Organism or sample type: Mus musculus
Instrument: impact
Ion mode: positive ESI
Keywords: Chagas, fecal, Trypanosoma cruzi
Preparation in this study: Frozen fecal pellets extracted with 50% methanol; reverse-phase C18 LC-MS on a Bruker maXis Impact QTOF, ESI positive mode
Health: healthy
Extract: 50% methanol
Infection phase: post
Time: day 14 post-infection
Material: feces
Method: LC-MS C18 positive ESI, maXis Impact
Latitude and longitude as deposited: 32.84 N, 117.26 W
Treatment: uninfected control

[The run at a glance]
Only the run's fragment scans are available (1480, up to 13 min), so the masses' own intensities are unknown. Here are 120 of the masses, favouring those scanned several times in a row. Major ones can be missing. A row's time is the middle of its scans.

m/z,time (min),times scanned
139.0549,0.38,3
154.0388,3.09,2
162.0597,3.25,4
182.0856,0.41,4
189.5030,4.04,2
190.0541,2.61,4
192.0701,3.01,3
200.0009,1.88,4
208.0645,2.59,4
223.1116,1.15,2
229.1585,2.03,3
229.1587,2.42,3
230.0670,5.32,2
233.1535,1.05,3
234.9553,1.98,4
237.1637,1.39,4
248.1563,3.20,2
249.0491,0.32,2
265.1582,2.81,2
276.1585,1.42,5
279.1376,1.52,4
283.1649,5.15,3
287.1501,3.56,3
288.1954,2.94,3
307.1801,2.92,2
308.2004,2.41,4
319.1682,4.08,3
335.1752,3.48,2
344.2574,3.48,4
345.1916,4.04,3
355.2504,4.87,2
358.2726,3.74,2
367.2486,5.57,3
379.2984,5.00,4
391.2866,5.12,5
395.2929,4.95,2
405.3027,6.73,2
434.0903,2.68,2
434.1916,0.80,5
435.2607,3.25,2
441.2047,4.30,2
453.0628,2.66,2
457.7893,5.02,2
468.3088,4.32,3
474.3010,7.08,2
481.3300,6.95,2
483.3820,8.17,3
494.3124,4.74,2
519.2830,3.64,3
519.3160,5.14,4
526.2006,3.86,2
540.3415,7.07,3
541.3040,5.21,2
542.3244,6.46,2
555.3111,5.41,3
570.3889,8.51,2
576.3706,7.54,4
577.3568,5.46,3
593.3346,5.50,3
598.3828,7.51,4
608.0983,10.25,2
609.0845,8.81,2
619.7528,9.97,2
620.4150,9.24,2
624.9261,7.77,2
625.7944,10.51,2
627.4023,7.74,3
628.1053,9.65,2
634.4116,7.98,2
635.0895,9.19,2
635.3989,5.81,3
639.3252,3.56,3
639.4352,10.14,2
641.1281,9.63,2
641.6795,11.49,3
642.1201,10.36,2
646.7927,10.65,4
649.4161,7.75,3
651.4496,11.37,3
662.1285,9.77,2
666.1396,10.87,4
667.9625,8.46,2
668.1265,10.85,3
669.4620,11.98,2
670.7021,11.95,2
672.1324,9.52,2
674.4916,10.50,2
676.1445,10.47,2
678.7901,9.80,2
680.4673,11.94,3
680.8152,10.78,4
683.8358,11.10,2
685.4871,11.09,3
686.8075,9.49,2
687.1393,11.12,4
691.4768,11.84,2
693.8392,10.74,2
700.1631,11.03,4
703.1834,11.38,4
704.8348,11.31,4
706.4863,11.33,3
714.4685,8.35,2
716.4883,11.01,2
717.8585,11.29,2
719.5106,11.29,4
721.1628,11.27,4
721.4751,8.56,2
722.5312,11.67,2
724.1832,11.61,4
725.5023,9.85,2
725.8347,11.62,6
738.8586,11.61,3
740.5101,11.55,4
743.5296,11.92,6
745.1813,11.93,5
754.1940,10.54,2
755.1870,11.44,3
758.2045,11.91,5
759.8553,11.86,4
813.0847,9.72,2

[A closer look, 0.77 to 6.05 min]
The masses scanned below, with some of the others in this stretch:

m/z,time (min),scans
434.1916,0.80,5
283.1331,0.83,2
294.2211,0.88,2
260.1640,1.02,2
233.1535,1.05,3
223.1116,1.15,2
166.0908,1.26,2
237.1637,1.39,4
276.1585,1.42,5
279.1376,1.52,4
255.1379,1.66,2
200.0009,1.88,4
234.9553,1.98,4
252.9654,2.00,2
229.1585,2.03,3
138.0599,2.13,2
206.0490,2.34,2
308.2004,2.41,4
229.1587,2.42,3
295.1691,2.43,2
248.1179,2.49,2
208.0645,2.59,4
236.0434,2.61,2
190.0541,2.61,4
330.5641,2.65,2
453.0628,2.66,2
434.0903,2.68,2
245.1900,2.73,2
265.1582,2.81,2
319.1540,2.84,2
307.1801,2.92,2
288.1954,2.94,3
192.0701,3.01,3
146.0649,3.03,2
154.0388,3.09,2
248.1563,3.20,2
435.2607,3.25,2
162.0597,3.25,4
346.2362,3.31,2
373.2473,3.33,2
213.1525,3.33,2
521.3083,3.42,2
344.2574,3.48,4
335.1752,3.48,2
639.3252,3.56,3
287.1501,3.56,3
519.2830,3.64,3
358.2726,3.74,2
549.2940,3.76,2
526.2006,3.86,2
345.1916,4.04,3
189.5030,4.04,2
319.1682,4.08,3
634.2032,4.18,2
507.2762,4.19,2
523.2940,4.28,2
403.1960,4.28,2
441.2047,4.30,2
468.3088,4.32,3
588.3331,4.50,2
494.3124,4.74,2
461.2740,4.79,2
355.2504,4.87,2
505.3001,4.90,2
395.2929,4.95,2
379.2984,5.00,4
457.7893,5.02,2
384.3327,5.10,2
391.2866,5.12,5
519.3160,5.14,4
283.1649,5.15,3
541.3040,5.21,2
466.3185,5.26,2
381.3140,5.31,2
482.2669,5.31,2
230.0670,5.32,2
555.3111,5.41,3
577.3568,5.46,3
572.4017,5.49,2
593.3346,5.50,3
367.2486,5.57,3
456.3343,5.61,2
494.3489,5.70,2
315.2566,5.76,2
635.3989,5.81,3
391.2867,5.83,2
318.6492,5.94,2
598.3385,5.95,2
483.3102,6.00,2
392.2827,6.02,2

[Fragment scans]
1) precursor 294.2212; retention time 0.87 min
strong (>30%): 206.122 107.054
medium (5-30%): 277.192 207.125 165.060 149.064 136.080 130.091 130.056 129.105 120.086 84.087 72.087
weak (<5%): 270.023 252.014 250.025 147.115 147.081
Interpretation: Ion formula probably C16H28N3O2+. Much of the strong signal is not assigned to this ion.

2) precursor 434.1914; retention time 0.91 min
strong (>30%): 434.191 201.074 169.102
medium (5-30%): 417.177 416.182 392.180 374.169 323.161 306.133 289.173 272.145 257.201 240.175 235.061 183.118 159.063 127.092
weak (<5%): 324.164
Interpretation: C17H32N5O4S2+; most likely C17H31N5O4S2 as [M+H]+. No structure assigned. A better scan would help confirm this.

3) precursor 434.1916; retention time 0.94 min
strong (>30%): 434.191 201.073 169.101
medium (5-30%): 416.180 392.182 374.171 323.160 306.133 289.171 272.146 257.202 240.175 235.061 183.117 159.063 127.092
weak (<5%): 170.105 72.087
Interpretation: C17H32N5O4S2+; most likely C17H31N5O4S2 as [M+H]+. No structure assigned. A better scan would help confirm this.

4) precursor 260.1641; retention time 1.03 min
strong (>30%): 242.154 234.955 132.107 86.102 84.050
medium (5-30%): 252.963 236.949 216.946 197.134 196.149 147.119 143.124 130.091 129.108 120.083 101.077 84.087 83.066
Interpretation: Ion formula probably C11H22N3O4+. A better scan would help confirm this. Much of the strong signal is not assigned to this ion.

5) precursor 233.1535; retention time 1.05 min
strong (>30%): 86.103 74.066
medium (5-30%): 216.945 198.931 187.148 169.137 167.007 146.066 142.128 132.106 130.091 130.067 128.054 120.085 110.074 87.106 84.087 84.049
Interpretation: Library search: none. Formula: undetermined. Losses from the precursor: CH2O2 to 187.148.

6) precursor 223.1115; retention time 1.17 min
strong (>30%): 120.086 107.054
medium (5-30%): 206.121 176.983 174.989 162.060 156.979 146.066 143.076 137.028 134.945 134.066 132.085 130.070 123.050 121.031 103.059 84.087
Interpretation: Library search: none. Ranked ion formulas (unconfirmed): C8H19N2O3S+ 0.20.

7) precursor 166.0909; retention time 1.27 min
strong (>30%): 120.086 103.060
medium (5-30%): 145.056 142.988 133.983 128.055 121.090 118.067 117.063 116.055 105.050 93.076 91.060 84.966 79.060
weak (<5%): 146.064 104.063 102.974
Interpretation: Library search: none. Ranked ion formulas (unconfirmed): C6H16NO2S+ 0.55. If right, neutral C6H15NO2S, [M+H]+. Losses from the precursor: CH2O2 to 120.086.

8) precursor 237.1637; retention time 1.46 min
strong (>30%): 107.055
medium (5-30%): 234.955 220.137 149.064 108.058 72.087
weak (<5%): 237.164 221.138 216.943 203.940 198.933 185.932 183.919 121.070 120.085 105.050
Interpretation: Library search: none. Ranked ion formulas (unconfirmed): C10H25N2O2S+ 0.63. If right, neutral C10H24N2O2S, [M+H]+. If C10H25N2O2S+: fragment formulas: 220.137 C10H22NO2S+, 149.064 C6H13O2S+, 121.070 C5H13OS+, 107.055 C4H11OS+. Losses from the precursor: NH3 to 220.137.

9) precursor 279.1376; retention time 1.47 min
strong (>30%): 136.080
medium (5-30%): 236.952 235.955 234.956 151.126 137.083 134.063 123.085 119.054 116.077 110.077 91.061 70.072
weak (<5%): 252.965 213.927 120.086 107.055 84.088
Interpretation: Ion formula probably C14H19N2O4+. A better scan would help confirm this. Much of the strong signal is not assigned to this ion.

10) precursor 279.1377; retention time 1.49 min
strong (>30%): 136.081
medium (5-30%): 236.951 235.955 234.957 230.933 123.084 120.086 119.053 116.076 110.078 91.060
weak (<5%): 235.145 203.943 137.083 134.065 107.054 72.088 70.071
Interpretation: Ion formula probably C14H19N2O4+. A better scan would help confirm this. Much of the strong signal is not assigned to this ion.

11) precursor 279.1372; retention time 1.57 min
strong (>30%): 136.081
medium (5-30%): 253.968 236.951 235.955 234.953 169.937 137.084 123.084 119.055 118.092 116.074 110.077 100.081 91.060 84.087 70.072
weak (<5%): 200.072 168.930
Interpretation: Ion formula probably C14H19N2O4+. A better scan would help confirm this. Much of the strong signal is not assigned to this ion.

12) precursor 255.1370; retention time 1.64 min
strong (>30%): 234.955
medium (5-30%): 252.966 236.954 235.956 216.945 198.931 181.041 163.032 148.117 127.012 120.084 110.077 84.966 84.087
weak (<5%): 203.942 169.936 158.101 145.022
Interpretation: Likely inorganic or metal-containing ion. A better scan would help confirm this.

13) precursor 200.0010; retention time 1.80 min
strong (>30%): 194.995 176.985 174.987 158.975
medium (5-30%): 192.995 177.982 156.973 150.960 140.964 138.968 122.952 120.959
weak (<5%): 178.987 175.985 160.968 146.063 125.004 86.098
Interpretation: Likely inorganic or metal-containing ion.

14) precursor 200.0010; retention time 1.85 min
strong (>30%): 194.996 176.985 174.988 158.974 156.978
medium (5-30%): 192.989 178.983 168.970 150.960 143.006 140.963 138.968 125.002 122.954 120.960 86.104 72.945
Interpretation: Likely inorganic or metal-containing ion.

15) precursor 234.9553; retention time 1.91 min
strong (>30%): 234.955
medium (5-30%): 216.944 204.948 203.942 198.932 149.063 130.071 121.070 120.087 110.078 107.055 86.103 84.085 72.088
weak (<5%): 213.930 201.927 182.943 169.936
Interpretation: Likely inorganic or metal-containing ion.

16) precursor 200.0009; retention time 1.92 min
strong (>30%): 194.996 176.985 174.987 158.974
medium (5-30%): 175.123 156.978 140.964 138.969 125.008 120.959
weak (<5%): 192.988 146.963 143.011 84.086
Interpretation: Likely inorganic or metal-containing ion.

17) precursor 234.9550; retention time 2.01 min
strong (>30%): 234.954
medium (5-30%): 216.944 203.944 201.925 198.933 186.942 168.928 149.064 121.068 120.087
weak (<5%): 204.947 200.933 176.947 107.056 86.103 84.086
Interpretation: Likely inorganic or metal-containing ion.

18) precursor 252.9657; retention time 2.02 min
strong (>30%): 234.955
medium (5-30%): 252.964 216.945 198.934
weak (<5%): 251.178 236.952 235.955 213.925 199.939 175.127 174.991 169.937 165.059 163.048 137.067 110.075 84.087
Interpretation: Likely inorganic or metal-containing ion.

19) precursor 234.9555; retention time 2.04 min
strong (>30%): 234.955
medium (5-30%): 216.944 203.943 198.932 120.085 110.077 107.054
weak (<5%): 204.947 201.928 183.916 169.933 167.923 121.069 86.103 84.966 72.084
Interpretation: Likely inorganic or metal-containing ion.

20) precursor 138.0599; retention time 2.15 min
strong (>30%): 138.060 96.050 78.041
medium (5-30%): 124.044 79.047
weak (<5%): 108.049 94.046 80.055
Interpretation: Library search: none. Formula: undetermined. Losses from the precursor: CH2O to 108.049, C2H2O to 96.050.

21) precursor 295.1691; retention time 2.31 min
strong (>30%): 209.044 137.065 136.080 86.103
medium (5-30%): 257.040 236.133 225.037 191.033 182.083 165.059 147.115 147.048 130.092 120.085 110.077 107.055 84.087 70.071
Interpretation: Ion formula probably C15H23N2O4+. A better scan would help confirm this. Much of the strong signal is not assigned to this ion.

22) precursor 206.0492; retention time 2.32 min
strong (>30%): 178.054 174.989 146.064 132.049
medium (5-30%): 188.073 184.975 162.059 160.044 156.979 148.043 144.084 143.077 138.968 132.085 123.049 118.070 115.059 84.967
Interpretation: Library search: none. Formula: undetermined. Losses from the precursor: CO to 178.054, CH2O2 to 160.044, C2H2O3 to 132.049.

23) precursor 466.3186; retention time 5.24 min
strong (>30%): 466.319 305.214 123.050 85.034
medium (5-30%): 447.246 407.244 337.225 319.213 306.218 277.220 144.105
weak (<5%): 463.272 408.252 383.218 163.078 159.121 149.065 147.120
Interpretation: C26H44NO6+; most likely C26H43NO6 as [M+H]+. No structure assigned.

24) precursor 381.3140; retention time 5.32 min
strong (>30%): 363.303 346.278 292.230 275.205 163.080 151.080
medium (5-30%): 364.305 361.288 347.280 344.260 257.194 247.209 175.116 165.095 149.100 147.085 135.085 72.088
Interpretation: Ion formula probably C22H41N2O3+. A better scan would help confirm this. Much of the strong signal is not assigned to this ion.

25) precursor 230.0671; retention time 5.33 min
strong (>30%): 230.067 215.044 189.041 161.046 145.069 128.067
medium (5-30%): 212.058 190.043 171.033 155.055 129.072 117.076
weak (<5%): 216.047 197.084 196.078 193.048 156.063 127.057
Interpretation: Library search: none. Ranked ion formulas (unconfirmed): C10H16NOS2+ 0.20. Losses from the precursor: H2O to 212.058.

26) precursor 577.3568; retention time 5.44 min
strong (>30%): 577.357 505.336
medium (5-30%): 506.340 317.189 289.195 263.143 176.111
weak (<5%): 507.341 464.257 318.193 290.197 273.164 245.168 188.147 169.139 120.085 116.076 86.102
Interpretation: C27H54NaO11+; most likely C27H54O11 as [M+Na]+. No structure assigned. Likely class: Organooxygen compounds. This ion alone may not settle the call.

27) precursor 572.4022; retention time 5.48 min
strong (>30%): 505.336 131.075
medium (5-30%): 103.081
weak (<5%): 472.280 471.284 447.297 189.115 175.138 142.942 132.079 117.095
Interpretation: Comes out with scan 26, and together they fit one molecule, C27H54O11, as [M+Na]+ there and [M+NH4]+ here. That would make the ion C27H58NO11+.
Structure candidates for C27H54O11 [M+NH4]+, most likely first: CC(O)COC(C)COC(C)COC(C)COC(C)COC(C)COC(C)COC(C)COC(C)C(=O)O (in silico) (19%) | CC(O)COC(C)COC(C)COC(C)C(=O)OC(C)COC(C)COC(C)COC(C)COC(C)CO (6%) | CC(O)COC(C)COC(C)COC(C)COC(C)COC(C)COC(C)COC(C)COCCC(=O)O (3%) | other (72%)

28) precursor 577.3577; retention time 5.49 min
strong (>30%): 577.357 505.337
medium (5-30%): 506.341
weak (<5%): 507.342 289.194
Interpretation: C27H54NaO11+; most likely C27H54O11 as [M+Na]+. No structure assigned. This ion alone may not settle the call.

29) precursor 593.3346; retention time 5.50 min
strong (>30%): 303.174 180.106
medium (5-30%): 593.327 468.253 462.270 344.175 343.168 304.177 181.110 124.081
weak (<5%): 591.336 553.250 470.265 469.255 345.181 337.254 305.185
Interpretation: Appears at about the same time as scan 26, and together they fit one molecule, C27H54O11, as [M+Na]+ there and [M+K]+ here. From this scan alone: Assigned ions: 470.265 C26H36N3O5+, 343.168 C19H23N2O4+. The ion is C33H45N4O6+.

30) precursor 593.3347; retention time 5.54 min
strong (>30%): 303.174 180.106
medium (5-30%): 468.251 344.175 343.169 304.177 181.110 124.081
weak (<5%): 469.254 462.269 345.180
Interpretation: Appears at about the same time as scan 26, and together they fit one molecule, C27H54O11, as [M+Na]+ there and [M+K]+ here. Going by this scan only: The ion is C33H45N4O6+.

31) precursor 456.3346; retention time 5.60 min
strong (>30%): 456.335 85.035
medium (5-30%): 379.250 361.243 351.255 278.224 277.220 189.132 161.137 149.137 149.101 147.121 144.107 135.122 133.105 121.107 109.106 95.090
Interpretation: Ion formula probably C25H46NO6+.

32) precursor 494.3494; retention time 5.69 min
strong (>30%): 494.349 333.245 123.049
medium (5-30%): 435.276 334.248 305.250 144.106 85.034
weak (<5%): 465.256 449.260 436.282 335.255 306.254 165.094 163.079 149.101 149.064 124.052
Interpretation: Ion formula probably C28H48NO6+. A better scan would help confirm this.

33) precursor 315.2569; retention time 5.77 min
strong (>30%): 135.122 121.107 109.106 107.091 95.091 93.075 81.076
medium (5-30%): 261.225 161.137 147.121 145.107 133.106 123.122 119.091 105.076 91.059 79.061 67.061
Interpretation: C18H35O4+; most likely C18H34O4 as [M+H]+. No structure assigned. Much of the strong signal is not assigned to this ion.

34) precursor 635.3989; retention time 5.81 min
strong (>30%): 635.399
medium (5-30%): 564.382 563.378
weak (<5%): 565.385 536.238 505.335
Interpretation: C30H60NaO12+; most likely C30H60O12 as [M+Na]+. No structure assigned. This ion alone may not settle the call.

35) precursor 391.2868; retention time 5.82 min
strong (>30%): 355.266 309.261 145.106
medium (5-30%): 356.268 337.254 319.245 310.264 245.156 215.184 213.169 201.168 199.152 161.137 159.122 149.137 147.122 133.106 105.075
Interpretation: The ion is C24H39O4+. A better scan would help confirm this.

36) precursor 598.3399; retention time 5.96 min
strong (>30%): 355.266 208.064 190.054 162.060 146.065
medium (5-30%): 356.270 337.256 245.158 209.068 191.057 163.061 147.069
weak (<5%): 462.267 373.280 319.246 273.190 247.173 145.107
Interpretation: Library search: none. Ranked ion formulas (unconfirmed): C31H52NO8S+ 0.10.

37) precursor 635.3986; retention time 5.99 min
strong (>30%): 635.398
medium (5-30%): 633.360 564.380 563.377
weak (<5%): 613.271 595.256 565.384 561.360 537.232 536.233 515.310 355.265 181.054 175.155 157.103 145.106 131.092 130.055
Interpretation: Ion formula probably C30H60NaO12+. This ion alone may not settle the call.

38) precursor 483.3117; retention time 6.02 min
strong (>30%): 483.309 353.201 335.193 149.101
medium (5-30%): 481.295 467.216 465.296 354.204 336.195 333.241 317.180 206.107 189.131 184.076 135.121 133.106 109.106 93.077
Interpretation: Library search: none. Formula: undetermined.

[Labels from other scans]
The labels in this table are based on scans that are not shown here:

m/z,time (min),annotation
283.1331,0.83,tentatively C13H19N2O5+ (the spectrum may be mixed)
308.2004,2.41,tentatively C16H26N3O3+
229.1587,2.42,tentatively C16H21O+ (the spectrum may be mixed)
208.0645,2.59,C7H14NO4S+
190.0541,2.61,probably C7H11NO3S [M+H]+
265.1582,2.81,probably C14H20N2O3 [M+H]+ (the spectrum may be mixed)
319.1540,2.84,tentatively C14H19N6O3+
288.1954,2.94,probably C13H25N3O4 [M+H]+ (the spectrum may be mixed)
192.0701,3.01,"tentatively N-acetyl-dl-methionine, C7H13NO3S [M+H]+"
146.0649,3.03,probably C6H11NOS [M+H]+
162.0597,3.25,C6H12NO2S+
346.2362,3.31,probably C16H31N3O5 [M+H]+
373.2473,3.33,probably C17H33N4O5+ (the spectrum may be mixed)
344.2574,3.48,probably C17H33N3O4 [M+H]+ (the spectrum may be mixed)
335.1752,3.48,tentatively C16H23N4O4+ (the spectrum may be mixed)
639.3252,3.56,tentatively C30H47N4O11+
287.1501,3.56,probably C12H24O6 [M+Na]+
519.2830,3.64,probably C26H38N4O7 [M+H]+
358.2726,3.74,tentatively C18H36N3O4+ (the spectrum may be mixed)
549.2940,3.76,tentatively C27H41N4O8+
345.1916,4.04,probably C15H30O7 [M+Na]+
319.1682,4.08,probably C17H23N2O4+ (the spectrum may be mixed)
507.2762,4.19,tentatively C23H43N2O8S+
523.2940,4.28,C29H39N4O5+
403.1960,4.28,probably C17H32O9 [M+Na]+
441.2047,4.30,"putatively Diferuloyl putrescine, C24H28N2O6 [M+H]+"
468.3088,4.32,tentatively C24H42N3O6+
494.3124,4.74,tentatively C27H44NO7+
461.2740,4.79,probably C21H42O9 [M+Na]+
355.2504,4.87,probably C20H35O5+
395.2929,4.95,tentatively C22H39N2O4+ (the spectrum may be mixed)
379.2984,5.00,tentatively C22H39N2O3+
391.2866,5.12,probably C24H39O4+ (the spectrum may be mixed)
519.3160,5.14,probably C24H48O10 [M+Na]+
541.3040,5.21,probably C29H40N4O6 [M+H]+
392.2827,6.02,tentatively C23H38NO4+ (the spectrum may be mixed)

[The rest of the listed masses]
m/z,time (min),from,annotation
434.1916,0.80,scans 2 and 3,probably C17H31N5O4S2 [M+H]+
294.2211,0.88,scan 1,tentatively C16H28N3O2+ (the spectrum may be mixed)
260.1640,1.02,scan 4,tentatively C11H22N3O4+ (the spectrum may be mixed)
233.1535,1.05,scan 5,unassigned
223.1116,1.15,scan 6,unassigned
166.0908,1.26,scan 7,unassigned
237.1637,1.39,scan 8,unassigned
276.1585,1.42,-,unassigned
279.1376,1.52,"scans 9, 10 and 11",tentatively C14H19N2O4+ (the spectrum may be mixed)
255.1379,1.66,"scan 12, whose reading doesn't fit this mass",unassigned
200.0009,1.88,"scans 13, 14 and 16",probably an inorganic or metal-containing ion
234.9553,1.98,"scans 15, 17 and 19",probably an inorganic or metal-containing ion
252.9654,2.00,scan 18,probably an inorganic or metal-containing ion
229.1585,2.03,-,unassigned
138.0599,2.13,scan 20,unassigned
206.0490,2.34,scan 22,unassigned
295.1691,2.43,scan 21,tentatively C15H23N2O4+ (the spectrum may be mixed)
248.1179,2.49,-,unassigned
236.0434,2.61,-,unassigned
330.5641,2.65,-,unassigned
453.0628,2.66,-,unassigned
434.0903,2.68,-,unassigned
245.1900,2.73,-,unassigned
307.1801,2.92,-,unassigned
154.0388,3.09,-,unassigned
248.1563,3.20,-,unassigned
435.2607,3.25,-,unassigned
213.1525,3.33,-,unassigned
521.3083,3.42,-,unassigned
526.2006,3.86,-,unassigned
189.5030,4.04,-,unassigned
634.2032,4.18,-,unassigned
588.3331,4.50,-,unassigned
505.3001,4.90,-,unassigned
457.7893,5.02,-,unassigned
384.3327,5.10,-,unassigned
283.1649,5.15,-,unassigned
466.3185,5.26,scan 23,probably C26H43NO6 [M+H]+
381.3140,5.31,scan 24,tentatively C22H41N2O3+ (the spectrum may be mixed)
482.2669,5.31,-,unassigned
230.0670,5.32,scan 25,unassigned
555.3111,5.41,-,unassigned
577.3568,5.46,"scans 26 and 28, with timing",probably [M+Na]+ of the molecule that gives 572.4017 (C27H54O11)
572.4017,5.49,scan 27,probably C27H54O11 [M+NH4]+
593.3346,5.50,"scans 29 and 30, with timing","probably C33H45N4O6+, though it may just be [M+K]+ of the molecule that gives 572.4017 (C27H54O11)"
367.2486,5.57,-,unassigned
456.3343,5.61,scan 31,tentatively C25H46NO6+
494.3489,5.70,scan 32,tentatively C28H48NO6+
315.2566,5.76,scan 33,probably C18H34O4 [M+H]+ (the spectrum may be mixed)
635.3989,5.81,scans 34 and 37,probably C30H60O12 [M+Na]+
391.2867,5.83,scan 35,probably C24H39O4+
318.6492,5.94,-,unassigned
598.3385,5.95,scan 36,unassigned
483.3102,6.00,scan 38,unassigned

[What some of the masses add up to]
- At 5.49 min, 2 masses probably come from one molecule, C27H54O11: 572.4017 [M+NH4]+ and 577.3568 [M+Na]+.